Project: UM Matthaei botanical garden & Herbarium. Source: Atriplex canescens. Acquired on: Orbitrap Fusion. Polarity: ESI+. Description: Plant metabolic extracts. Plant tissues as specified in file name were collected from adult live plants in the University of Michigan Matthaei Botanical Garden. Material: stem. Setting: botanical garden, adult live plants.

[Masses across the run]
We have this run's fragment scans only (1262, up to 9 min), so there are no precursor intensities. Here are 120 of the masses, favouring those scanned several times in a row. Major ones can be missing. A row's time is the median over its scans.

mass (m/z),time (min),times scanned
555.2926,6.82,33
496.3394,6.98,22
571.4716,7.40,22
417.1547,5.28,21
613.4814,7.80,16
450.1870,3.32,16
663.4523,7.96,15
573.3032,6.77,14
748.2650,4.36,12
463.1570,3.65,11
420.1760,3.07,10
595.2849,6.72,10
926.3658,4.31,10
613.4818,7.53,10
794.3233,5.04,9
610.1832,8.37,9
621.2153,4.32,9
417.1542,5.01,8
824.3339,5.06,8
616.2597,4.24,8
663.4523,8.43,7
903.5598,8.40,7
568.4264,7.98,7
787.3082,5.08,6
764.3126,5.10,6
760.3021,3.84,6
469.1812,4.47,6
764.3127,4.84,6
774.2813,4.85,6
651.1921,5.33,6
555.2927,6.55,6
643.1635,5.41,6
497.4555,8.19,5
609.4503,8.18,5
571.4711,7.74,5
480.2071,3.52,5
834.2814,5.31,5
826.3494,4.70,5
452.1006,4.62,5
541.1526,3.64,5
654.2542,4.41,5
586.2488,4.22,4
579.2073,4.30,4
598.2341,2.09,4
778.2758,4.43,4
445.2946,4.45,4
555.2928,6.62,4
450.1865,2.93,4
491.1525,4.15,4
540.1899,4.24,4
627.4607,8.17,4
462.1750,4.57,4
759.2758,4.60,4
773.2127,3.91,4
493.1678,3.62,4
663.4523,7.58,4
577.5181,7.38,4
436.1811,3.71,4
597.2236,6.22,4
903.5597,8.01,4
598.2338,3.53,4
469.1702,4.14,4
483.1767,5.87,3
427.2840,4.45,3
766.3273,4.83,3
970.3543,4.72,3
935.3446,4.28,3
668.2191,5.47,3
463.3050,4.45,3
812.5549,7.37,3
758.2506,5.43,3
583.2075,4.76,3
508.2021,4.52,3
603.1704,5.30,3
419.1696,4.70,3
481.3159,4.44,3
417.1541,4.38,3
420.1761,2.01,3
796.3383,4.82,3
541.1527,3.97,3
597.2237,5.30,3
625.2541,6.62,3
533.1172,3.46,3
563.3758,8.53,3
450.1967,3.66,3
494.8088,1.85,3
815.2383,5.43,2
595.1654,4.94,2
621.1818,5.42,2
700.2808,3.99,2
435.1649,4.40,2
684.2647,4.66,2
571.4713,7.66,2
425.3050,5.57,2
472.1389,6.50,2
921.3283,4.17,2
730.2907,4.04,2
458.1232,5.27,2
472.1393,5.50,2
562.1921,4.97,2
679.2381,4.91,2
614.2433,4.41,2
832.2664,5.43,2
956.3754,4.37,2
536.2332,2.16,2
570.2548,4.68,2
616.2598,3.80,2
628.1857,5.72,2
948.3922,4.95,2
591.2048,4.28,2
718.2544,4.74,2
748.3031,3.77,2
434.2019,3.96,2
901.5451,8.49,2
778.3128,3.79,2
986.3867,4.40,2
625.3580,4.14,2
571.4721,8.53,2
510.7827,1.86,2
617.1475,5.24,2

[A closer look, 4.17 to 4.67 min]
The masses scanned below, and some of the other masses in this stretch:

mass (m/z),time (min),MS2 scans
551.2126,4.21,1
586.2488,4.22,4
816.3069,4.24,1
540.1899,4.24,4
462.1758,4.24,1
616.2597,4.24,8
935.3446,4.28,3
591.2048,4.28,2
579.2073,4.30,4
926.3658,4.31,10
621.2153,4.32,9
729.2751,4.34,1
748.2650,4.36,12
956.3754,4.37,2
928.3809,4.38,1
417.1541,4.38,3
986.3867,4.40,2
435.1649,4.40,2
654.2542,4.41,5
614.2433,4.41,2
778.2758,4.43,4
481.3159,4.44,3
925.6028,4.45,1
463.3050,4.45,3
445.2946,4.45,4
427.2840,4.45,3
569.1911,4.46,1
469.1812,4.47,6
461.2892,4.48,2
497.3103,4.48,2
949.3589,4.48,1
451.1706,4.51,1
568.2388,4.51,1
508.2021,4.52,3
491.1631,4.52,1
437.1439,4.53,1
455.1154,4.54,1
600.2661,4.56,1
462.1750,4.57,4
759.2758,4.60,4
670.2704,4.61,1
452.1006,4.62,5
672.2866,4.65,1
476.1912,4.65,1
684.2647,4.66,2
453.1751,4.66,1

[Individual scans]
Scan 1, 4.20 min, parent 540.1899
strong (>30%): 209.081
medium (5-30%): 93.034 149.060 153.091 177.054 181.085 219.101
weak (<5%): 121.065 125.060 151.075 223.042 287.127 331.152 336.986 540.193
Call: Ranked ion formulas (unconfirmed): C25H34NO10S+ 0.37. Low-mass fragments fit 93.034 C6H5O+.

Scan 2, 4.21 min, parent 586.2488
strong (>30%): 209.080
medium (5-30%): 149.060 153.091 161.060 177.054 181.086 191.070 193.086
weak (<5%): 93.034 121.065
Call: Tentatively Citrusin B, COc1cc(C(O)C(CO)Oc2c(OC)cc(C=CCO)cc2OC)ccc1OC1OC(CO)C(O)C(O)C1O or a related isomer (C27H36O13, [M+NH4]+). Confidence 0.52.
Chance of each structure for C27H36O13 [M+NH4]+: Citrusin B, COc1cc(C(O)C(CO)Oc2c(OC)cc(C=CCO)cc2OC)ccc1OC1OC(CO)C(O)C(O)C1O 30%; Guaiacylglycerol beta-sinapyl ether 7-O-glucoside, COc1cc(C(OC2OC(CO)C(O)C(O)C2O)C(CO)Oc2c(OC)cc(C=CCO)cc2OC)ccc1O 11%; COc1cc(C(O)C(CO)Oc2c(OC)cc(C=CCOC3OC(CO)C(O)C(O)C3O)cc2OC)ccc1O 3%; not listed 56%
Assigned peaks: m/z 93.034 C6H5O+; m/z 149.060 C9H9O2+; m/z 153.091 C9H13O2+; m/z 161.060 C10H9O2+; m/z 177.054 C10H9O3+; m/z 181.086 C10H13O3+; m/z 191.070 C11H11O3+; m/z 193.086 C11H13O3+; m/z 209.080 C11H13O4+

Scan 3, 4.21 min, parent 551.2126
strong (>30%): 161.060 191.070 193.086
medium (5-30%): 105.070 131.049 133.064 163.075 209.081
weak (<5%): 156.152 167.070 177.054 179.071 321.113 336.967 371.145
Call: Elutes with scan 2, and the two masses fit one molecule, C27H36O13, as [M+NH4]+ there and [M+H-H2O]+ here. So this ion is probably C27H35O12+.
Assigned peaks: m/z 105.070 C8H9+; m/z 131.049 C9H7O+; m/z 133.064 C9H9O+; m/z 161.060 C10H9O2+; m/z 163.075 C10H11O2+; m/z 167.070 C9H11O3+; m/z 191.070 C11H11O3+; m/z 193.086 C11H13O3+; m/z 209.081 C11H13O4+

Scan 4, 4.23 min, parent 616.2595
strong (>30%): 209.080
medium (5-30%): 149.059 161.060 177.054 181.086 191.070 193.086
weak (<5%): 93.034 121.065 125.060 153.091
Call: Tentatively COc1cc(C=CCO)cc(OC)c1OC(CO)C(O)c1cc(OC)c(OC2OC(CO)C(O)C(O)C2O)c(OC)c1 or a related isomer (C28H38O14, [M+NH4]+). Confidence 0.52.
Chance of each structure for C28H38O14 [M+NH4]+: COc1cc(C=CCO)cc(OC)c1OC(CO)C(O)c1cc(OC)c(OC2OC(CO)C(O)C(O)C2O)c(OC)c1 11%; COc1cc(C(O)C(COC2OC(CO)C(O)C(O)C2O)Oc2c(OC)cc(C=CCO)cc2OC)cc(OC)c1O 9%; COc1cc(C(O)C(CO)Oc2c(OC)cc(C=CCOC3OC(CO)C(O)C(O)C3O)cc2OC)cc(OC)c1O 4%; COc1cc(C(O)C(COC2C(O)OC(CO)C(O)C2O)Oc2c(OC)cc(C=CCO)cc2OC)cc(OC)c1O 3%; not listed 73%
Assigned peaks: m/z 149.059 C9H9O2+; m/z 153.091 C9H13O2+; m/z 161.060 C10H9O2+; m/z 177.054 C10H9O3+; m/z 181.086 C10H13O3+; m/z 191.070 C11H11O3+; m/z 193.086 C11H13O3+; m/z 209.080 C11H13O4+

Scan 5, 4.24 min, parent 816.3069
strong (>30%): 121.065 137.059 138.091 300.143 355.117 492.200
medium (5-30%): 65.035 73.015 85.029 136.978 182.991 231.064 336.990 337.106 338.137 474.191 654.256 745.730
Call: Precursor loses C6H10O5 to 654.256, C12H20O10 to 492.200. Low-mass fragments fit 138.091 C8H12NO+, 121.065 C8H9O+, 85.029 C4H5O2+.

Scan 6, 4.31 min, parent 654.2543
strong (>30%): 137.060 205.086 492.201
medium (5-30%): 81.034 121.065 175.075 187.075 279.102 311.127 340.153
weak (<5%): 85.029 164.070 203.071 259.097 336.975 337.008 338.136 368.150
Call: Tentative composition C34H40NO12+. Confidence 0.75.
Assigned peaks: m/z 81.034 C5H5O+; m/z 121.065 C8H9O+; m/z 137.060 C8H9O2+; m/z 164.070 C9H10NO2+; m/z 175.075 C11H11O2+; m/z 187.075 C12H11O2+; m/z 205.086 C12H13O3+; m/z 279.102 C18H15O3+; m/z 311.127 C19H19O4+; m/z 340.153 C20H22NO4+; m/z 368.150 C21H22NO5+; m/z 492.201 C28H30NO7+ loss of C6H10O5

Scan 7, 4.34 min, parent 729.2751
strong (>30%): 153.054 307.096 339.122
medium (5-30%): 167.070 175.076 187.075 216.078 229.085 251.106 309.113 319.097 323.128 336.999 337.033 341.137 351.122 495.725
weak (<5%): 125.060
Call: Composition C37H45O15+; not identified further. Confidence 0.92.
Assigned peaks: m/z 125.060 C7H9O2+; m/z 153.054 C8H9O3+; m/z 167.070 C9H11O3+; m/z 175.076 C11H11O2+; m/z 187.075 C12H11O2+; m/z 229.085 C14H13O3+; m/z 251.106 C17H15O2+; m/z 307.096 C19H15O4+; m/z 319.097 C20H15O4+; m/z 323.128 C20H19O4+; m/z 339.122 C20H19O5+; m/z 341.137 C20H21O5+; m/z 351.122 C21H19O5+

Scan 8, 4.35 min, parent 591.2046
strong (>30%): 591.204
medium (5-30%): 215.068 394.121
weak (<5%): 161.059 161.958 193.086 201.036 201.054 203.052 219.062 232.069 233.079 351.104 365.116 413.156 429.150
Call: Elutes with scan 2, and together they fit one molecule, C27H36O13, as [M+NH4]+ there and [M+Na]+ here. From this scan alone: Tentatively COc1cc(C(O)C(CO)Oc2c(OC)cc(C=CCOC3OC(CO)C(O)C(O)C3O)cc2OC)ccc1O or a related isomer (C27H36O13, [M+Na]+). Confidence 0.52.
Chance of each structure for C27H36O13 [M+Na]+: COc1cc(C(O)C(CO)Oc2c(OC)cc(C=CCOC3OC(CO)C(O)C(O)C3O)cc2OC)ccc1O 32%; not listed 68%
Assigned peaks: m/z 161.059 C10H9O2+; m/z 193.086 C11H13O3+; m/z 201.036 C6H10NaO6+; m/z 201.054 C12H9O3+; m/z 203.052 C6H12NaO6+; m/z 215.068 C11H12NaO3+; m/z 219.062 C10H12NaO4+; m/z 233.079 C11H14NaO4+; m/z 351.104 C15H20NaO8+; m/z 413.156 C21H26NaO7+ loss of C6H10O6; m/z 591.204 C27H36NaO13+ precursor

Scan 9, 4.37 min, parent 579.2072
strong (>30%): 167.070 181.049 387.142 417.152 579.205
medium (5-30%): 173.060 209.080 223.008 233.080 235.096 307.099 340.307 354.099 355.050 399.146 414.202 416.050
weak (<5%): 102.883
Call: Composition C28H35O13+; not identified further. Confidence 1.00.
Chance of each structure for C28H36O14 [M+H-H2O]+: COc1cc(C2OCC3(OC4OC(CO)C(O)C(O)C4O)C(c4cc(OC)c(O)c(OC)c4)OCC23)cc(OC)c1O 15%; not listed 85%
Assigned peaks: m/z 167.070 C9H11O3+; m/z 173.060 C11H9O2+; m/z 181.049 C9H9O4+; m/z 209.080 C11H13O4+; m/z 223.008 C6H7O9+; m/z 233.080 C13H13O4+; m/z 235.096 C13H15O4+; m/z 355.050 C11H15O13+; m/z 579.205 C28H35O13+ precursor

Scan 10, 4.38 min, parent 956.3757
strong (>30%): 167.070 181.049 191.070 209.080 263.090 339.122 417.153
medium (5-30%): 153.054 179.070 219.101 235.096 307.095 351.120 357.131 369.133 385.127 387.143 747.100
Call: Ion C44H62NO22+, likely [M+NH4]+ of C44H58O22; structure open. Confidence 0.95.
Assigned peaks: m/z 153.054 C8H9O3+; m/z 167.070 C9H11O3+; m/z 179.070 C10H11O3+; m/z 181.049 C9H9O4+; m/z 191.070 C11H11O3+; m/z 209.080 C11H13O4+; m/z 219.101 C13H15O3+; m/z 235.096 C13H15O4+; m/z 263.090 C14H15O5+; m/z 307.095 C19H15O4+; m/z 339.122 C20H19O5+; m/z 369.133 C21H21O6+; m/z 385.127 C21H21O7+; m/z 387.143 C21H23O7+; m/z 417.153 C22H25O8+

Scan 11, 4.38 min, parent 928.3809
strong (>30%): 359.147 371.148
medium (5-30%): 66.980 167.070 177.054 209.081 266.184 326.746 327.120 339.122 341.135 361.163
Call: Ion C43H62NO21+, likely [M+NH4]+ of C43H58O21; structure open. Confidence 0.89.
Assigned peaks: m/z 167.070 C9H11O3+; m/z 177.054 C10H9O3+; m/z 209.081 C11H13O4+; m/z 339.122 C20H19O5+; m/z 359.147 C20H23O6+; m/z 361.163 C20H25O6+; m/z 371.148 C21H23O6+

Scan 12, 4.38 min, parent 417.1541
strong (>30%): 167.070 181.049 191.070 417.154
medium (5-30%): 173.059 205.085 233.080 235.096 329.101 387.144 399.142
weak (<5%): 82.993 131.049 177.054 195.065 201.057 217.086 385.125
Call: Composition C22H25O8+; not identified further. Confidence 1.00.
Assigned peaks: m/z 167.070 C9H11O3+; m/z 173.059 C11H9O2+; m/z 177.054 C10H9O3+; m/z 181.049 C9H9O4+; m/z 191.070 C11H11O3+; m/z 205.085 C12H13O3+; m/z 217.086 C13H13O3+; m/z 233.080 C13H13O4+ loss of C9H12O4; m/z 235.096 C13H15O4+ loss of C9H10O4; m/z 329.101 C18H17O6+ loss of C4H8O2; m/z 387.144 C21H23O7+ loss of CH2O; m/z 399.142 C22H23O7+ loss of H2O; m/z 417.154 C22H25O8+ precursor

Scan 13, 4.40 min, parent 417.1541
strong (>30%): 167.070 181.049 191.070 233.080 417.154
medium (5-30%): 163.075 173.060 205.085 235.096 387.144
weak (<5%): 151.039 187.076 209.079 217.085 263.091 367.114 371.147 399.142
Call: Composition C22H25O8+; not identified further. Confidence 1.00.
Assigned peaks: m/z 151.039 C8H7O3+; m/z 163.075 C10H11O2+; m/z 167.070 C9H11O3+; m/z 173.060 C11H9O2+; m/z 181.049 C9H9O4+; m/z 191.070 C11H11O3+; m/z 205.085 C12H13O3+; m/z 217.085 C13H13O3+; m/z 233.080 C13H13O4+ loss of C9H12O4; m/z 235.096 C13H15O4+ loss of C9H10O4; m/z 263.091 C14H15O5+ loss of C8H10O3; m/z 387.144 C21H23O7+ loss of CH2O; m/z 399.142 C22H23O7+ loss of H2O; m/z 417.154 C22H25O8+ precursor

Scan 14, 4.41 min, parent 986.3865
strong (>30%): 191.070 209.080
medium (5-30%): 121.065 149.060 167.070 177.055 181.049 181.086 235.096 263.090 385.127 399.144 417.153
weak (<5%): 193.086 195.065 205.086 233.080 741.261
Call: Ion C45H64NO23+, likely [M+NH4]+ of C45H60O23; structure open. Confidence 0.93.
Assigned peaks: m/z 121.065 C8H9O+; m/z 149.060 C9H9O2+; m/z 167.070 C9H11O3+; m/z 177.055 C10H9O3+; m/z 181.049 C9H9O4+; m/z 181.086 C10H13O3+; m/z 191.070 C11H11O3+; m/z 205.086 C12H13O3+; m/z 209.080 C11H13O4+; m/z 235.096 C13H15O4+; m/z 385.127 C21H21O7+; m/z 399.144 C22H23O7+; m/z 417.153 C22H25O8+

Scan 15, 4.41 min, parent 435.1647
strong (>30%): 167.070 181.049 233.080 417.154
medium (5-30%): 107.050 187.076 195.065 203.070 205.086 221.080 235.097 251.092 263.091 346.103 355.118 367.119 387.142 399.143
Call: Tentatively Ciwujiatone, COc1cc(C(=O)C2COC(c3cc(OC)c(O)c(OC)c3)C2CO)cc(OC)c1O or a related isomer (C22H26O9, [M+H]+). Confidence 0.52.
Chance of each structure for C22H26O9 [M+H]+: Ciwujiatone, COc1cc(C(=O)C2COC(c3cc(OC)c(O)c(OC)c3)C2CO)cc(OC)c1O 44%; COc1cc(C2OCC3C2COC3(O)c2cc(OC)c(O)c(OC)c2)cc(OC)c1O (in silico) 3%; not listed 53%
Assigned peaks: m/z 107.050 C7H7O+; m/z 167.070 C9H11O3+; m/z 181.049 C9H9O4+; m/z 187.076 C12H11O2+; m/z 195.065 C10H11O4+; m/z 203.070 C12H11O3+; m/z 205.086 C12H13O3+; m/z 221.080 C12H13O4+; m/z 233.080 C13H13O4+; m/z 263.091 C14H15O5+ loss of C8H12O4; m/z 355.118 C20H19O6+; m/z 387.142 C21H23O7+ loss of CH4O2; m/z 399.143 C22H23O7+ loss of 2 H2O; m/z 417.154 C22H25O8+ loss of H2O

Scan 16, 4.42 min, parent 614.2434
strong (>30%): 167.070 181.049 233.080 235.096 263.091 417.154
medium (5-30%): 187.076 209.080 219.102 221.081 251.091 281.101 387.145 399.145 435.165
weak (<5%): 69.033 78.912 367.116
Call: Tentatively COc1cc(C(=O)C2COC(c3cc(OC)c(OC4OC(CO)C(O)C(O)C4O)c(OC)c3)C2CO)cc(OC)c1O or a related isomer (C28H36O14, [M+NH4]+). Confidence 0.51.
Assigned peaks: m/z 69.033 C4H5O+; m/z 167.070 C9H11O3+; m/z 181.049 C9H9O4+; m/z 187.076 C12H11O2+; m/z 209.080 C11H13O4+; m/z 219.102 C13H15O3+; m/z 221.081 C12H13O4+; m/z 233.080 C13H13O4+; m/z 235.096 C13H15O4+; m/z 251.091 C13H15O5+; m/z 263.091 C14H15O5+; m/z 281.101 C14H17O6+; m/z 387.145 C21H23O7+; m/z 417.154 C22H25O8+ loss of C6H15NO6; m/z 435.165 C22H27O9+ loss of C6H13NO5

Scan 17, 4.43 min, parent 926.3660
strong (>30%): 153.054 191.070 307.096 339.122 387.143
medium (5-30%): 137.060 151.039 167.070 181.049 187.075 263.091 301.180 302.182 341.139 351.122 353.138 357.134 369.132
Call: Tentative composition C43H60NO21+. Confidence 0.70.
Assigned peaks: m/z 137.060 C8H9O2+; m/z 151.039 C8H7O3+; m/z 153.054 C8H9O3+; m/z 167.070 C9H11O3+; m/z 181.049 C9H9O4+; m/z 187.075 C12H11O2+; m/z 191.070 C11H11O3+; m/z 263.091 C14H15O5+; m/z 301.180 C19H25O3+; m/z 307.096 C19H15O4+; m/z 339.122 C20H19O5+; m/z 341.139 C20H21O5+; m/z 351.122 C21H19O5+; m/z 353.138 C21H21O5+; m/z 357.134 C20H21O6+; m/z 369.132 C21H21O6+; m/z 387.143 C21H23O7+

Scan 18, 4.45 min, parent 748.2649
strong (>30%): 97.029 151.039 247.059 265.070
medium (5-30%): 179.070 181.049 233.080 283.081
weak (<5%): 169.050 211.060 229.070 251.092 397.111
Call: Ion C32H46NO19+, likely [M+NH4]+ of C32H42O19; structure open. Confidence 0.99. Likely class: Tannins.
Assigned peaks: m/z 97.029 C5H5O2+; m/z 151.039 C8H7O3+; m/z 179.070 C10H11O3+; m/z 181.049 C9H9O4+; m/z 233.080 C13H13O4+; m/z 247.059 C13H11O5+; m/z 265.070 C13H13O6+; m/z 283.081 C13H15O7+; m/z 397.111 C18H21O10+

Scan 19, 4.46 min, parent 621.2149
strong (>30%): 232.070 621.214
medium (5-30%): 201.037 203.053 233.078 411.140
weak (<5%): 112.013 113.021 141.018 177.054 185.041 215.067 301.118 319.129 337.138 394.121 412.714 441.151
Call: This mass peaks at the same time as that of scan 4, and together they fit one molecule, C28H38O14, as [M+NH4]+ there and [M+Na]+ here. So this ion is probably C28H38NaO14+.
Chance of each structure for C28H38O14 [M+Na]+: COc1cc(C(OC2OC(CO)C(O)C(O)C2O)C(CO)Oc2c(OC)cc(C=CCO)cc2OC)cc(OC)c1O 49%; COc1cc(C(O)C(COC2OC(CO)C(O)C(O)C2O)Oc2c(OC)cc(CC=CO)cc2OC)cc(OC)c1O 10%; COc1cc(C(O)C(COC2C(O)OC(CO)C(O)C2O)Oc2c(OC)cc(C=CCO)cc2OC)cc(OC)c1O 4%; not listed 37%
Assigned peaks: m/z 113.021 C3H6NaO3+; m/z 177.054 C10H9O3+; m/z 185.041 C6H10NaO5+; m/z 201.037 C6H10NaO6+; m/z 203.053 C6H12NaO6+; m/z 215.067 C11H12NaO3+; m/z 232.070 C11H13NaO4+•; m/z 233.078 C11H14NaO4+; m/z 411.140 C21H24NaO7+; m/z 441.151 C22H26NaO8+ loss of C6H12O6; m/z 621.214 C28H38NaO14+ precursor

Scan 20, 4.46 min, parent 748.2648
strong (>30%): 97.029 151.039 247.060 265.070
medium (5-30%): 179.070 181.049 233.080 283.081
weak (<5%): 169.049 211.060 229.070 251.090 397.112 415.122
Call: Ion C32H46NO19+, likely [M+NH4]+ of C32H42O19; structure open. Confidence 0.99. Likely class: Tannins.
Assigned peaks: m/z 97.029 C5H5O2+; m/z 151.039 C8H7O3+; m/z 179.070 C10H11O3+; m/z 181.049 C9H9O4+; m/z 233.080 C13H13O4+; m/z 247.060 C13H11O5+; m/z 265.070 C13H13O6+; m/z 283.081 C13H15O7+

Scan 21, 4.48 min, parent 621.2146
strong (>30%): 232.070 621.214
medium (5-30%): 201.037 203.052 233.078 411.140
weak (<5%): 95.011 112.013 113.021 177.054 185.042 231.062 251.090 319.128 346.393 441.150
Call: This mass peaks at the same time as that of scan 4, and the two masses fit one molecule, C28H38O14, as [M+NH4]+ there and [M+Na]+ here. So this ion is probably C28H38NaO14+.
Chance of each structure for C28H38O14 [M+Na]+: COc1cc(C(OC2OC(CO)C(O)C(O)C2O)C(CO)Oc2c(OC)cc(C=CCO)cc2OC)cc(OC)c1O 49%; COc1cc(C(O)C(COC2OC(CO)C(O)C(O)C2O)Oc2c(OC)cc(CC=CO)cc2OC)cc(OC)c1O 10%; COc1cc(C(O)C(COC2C(O)OC(CO)C(O)C2O)Oc2c(OC)cc(C=CCO)cc2OC)cc(OC)c1O 4%; not listed 37%
Assigned peaks: m/z 113.021 C3H6NaO3+; m/z 185.042 C6H10NaO5+; m/z 201.037 C6H10NaO6+; m/z 203.052 C6H12NaO6+; m/z 232.070 C11H13NaO4+•; m/z 233.078 C11H14NaO4+; m/z 411.140 C21H24NaO7+; m/z 441.150 C22H26NaO8+ loss of C6H12O6; m/z 621.214 C28H38NaO14+ precursor

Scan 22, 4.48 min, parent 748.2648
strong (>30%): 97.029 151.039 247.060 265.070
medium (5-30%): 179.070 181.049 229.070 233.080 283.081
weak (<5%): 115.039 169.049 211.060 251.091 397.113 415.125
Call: Ion C32H46NO19+, likely [M+NH4]+ of C32H42O19; structure open. Confidence 0.99.
Assigned peaks: m/z 97.029 C5H5O2+; m/z 151.039 C8H7O3+; m/z 179.070 C10H11O3+; m/z 181.049 C9H9O4+; m/z 229.070 C10H13O6+; m/z 233.080 C13H13O4+; m/z 247.060 C13H11O5+; m/z 265.070 C13H13O6+; m/z 283.081 C13H15O7+; m/z 397.113 C18H21O10+

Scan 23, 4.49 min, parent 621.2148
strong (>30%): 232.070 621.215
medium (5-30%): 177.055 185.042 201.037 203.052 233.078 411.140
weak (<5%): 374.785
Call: This mass peaks at the same time as that of scan 4, and the two masses fit one molecule, C28H38O14, as [M+NH4]+ there and [M+Na]+ here. That would make the ion C28H38NaO14+.
Chance of each structure for C28H38O14 [M+Na]+: COc1cc(C(OC2OC(CO)C(O)C(O)C2O)C(CO)Oc2c(OC)cc(C=CCO)cc2OC)cc(OC)c1O 49%; COc1cc(C(O)C(COC2OC(CO)C(O)C(O)C2O)Oc2c(OC)cc(CC=CO)cc2OC)cc(OC)c1O 10%; COc1cc(C(O)C(COC2C(O)OC(CO)C(O)C2O)Oc2c(OC)cc(C=CCO)cc2OC)cc(OC)c1O 4%; not listed 37%
Assigned peaks: m/z 177.055 C10H9O3+; m/z 185.042 C6H10NaO5+; m/z 201.037 C6H10NaO6+; m/z 203.052 C6H12NaO6+; m/z 232.070 C11H13NaO4+•; m/z 233.078 C11H14NaO4+; m/z 411.140 C21H24NaO7+; m/z 621.215 C28H38NaO14+ precursor

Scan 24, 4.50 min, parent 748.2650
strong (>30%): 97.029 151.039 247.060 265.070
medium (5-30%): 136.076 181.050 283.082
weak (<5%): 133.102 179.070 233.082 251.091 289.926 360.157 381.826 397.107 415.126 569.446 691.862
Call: Ion C32H46NO19+, likely [M+NH4]+ of C32H42O19; structure open. Confidence 0.98.
Assigned peaks: m/z 97.029 C5H5O2+; m/z 151.039 C8H7O3+; m/z 179.070 C10H11O3+; m/z 181.050 C9H9O4+; m/z 247.060 C13H11O5+; m/z 251.091 C13H15O5+; m/z 265.070 C13H13O6+; m/z 283.082 C13H15O7+

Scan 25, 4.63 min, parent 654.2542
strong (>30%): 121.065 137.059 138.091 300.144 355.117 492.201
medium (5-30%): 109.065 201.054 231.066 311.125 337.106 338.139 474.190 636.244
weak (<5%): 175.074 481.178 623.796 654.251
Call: Ion C34H40NO12+, likely [M+H]+ of C34H39NO12; structure open. Confidence 0.94.
Assigned peaks: m/z 109.065 C7H9O+; m/z 121.065 C8H9O+; m/z 137.059 C8H9O2+; m/z 138.091 C8H12NO+; m/z 175.074 C11H11O2+; m/z 201.054 C12H9O3+; m/z 231.066 C13H11O4+; m/z 300.144 C14H22NO6+; m/z 337.106 C20H17O5+; m/z 338.139 C20H20NO4+; m/z 355.117 C20H19O6+; m/z 474.190 C28H28NO6+ loss of C6H12O6; m/z 492.201 C28H30NO7+ loss of C6H10O5; m/z 636.244 C34H38NO11+ loss of H2O; m/z 654.251 C34H40NO12+ precursor

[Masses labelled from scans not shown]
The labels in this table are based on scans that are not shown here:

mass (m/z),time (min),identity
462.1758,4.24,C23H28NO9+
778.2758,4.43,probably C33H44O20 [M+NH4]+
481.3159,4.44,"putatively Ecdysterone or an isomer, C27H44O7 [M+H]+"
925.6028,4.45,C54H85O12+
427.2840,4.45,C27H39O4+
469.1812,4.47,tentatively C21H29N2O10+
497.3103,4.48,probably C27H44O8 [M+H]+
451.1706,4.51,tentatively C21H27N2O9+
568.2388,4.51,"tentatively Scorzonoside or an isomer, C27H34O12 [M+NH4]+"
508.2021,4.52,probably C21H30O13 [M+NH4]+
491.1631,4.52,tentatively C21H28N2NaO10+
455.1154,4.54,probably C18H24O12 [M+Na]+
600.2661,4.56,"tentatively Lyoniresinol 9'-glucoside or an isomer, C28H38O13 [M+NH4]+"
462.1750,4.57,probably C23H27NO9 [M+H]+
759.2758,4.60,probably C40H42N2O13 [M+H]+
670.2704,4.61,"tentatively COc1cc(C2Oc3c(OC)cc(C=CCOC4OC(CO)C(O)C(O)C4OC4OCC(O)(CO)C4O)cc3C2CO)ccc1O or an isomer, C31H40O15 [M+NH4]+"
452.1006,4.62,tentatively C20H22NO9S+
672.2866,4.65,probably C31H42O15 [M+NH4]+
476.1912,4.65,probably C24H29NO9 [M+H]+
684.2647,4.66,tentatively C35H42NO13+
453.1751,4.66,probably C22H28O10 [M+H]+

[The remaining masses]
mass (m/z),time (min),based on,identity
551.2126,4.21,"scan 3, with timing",probably [M+H-H2O]+ of the molecule that gives 586.2488 (tentatively Citrusin B or an isomer)
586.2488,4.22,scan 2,"tentatively Citrusin B or an isomer, C27H36O13 [M+NH4]+"
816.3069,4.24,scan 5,unassigned
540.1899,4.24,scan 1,unassigned
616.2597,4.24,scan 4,"tentatively COc1cc(C=CCO)cc(OC)c1OC(CO)C(O)c1cc(OC)c(OC2OC(CO)C(O)C(O)C2O)c(OC)c1 or an isomer, C28H38O14 [M+NH4]+"
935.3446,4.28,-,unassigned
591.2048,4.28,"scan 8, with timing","tentatively COc1cc(C(O)C(CO)Oc2c(OC)cc(C=CCOC3OC(CO)C(O)C(O)C3O)cc2OC)ccc1O or an isomer, C27H36O13 [M+Na]+, though it may just be [M+Na]+ of the molecule that gives 586.2488 (tentatively Citrusin B or an isomer)"
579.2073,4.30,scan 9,C28H35O13+
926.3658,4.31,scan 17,tentatively C43H60NO21+
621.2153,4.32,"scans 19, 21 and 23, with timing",probably [M+Na]+ of the molecule that gives 616.2597 (C28H38O14)
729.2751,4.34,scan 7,C37H45O15+
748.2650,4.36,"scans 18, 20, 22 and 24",probably C32H42O19 [M+NH4]+
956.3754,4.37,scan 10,probably C44H58O22 [M+NH4]+
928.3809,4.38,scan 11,probably C43H58O21 [M+NH4]+
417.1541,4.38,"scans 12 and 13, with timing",probably [M+H-H2O]+ of the molecule that gives 435.1649 (tentatively Ciwujiatone or an isomer)
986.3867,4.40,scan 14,probably C45H60O23 [M+NH4]+
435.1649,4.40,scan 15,"tentatively Ciwujiatone or an isomer, C22H26O9 [M+H]+"
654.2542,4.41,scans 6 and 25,probably C34H39NO12 [M+H]+
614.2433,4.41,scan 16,"tentatively COc1cc(C(=O)C2COC(c3cc(OC)c(OC4OC(CO)C(O)C(O)C4O)c(OC)c3)C2CO)cc(OC)c1O or an isomer, C28H36O14 [M+NH4]+"
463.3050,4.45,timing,probably [M+H-H2O]+ of the molecule that gives 481.3159 (putatively Ecdysterone or an isomer)
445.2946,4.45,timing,probably [M+H-2H2O]+ of the molecule that gives 481.3159 (putatively Ecdysterone or an isomer)
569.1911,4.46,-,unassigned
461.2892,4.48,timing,probably [M+H-2H2O]+ of the molecule that gives 497.3103 (C27H44O8)
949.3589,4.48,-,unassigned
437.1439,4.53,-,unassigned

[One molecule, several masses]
- At 4.22 min, 2 masses probably come from one molecule, tentatively Citrusin B or an isomer (C27H36O13): 586.2488 [M+NH4]+ and 551.2126 [M+H-H2O]+.
- At 4.24 min, 2 masses probably come from one molecule, tentatively COc1cc(C=CCO)cc(OC)c1OC(CO)C(O)c1cc(OC)c(OC2OC(CO)C(O)C(O)C2O)c(OC)c1 or an isomer (C28H38O14): 616.2597 [M+NH4]+ and 621.2153 [M+Na]+.
- At 4.40 min, 2 masses probably come from one molecule, tentatively Ciwujiatone or an isomer (C22H26O9): 435.1649 [M+H]+ and 417.1541 [M+H-H2O]+.
- At 4.44 min, 3 masses probably come from one molecule, putatively Ecdysterone or an isomer (C27H44O7): 481.3159 [M+H]+, 463.3050 [M+H-H2O]+ and 445.2946 [M+H-2H2O]+.
- At 4.48 min, 2 masses probably come from one molecule, C27H44O8: 497.3103 [M+H]+ and 461.2892 [M+H-2H2O]+.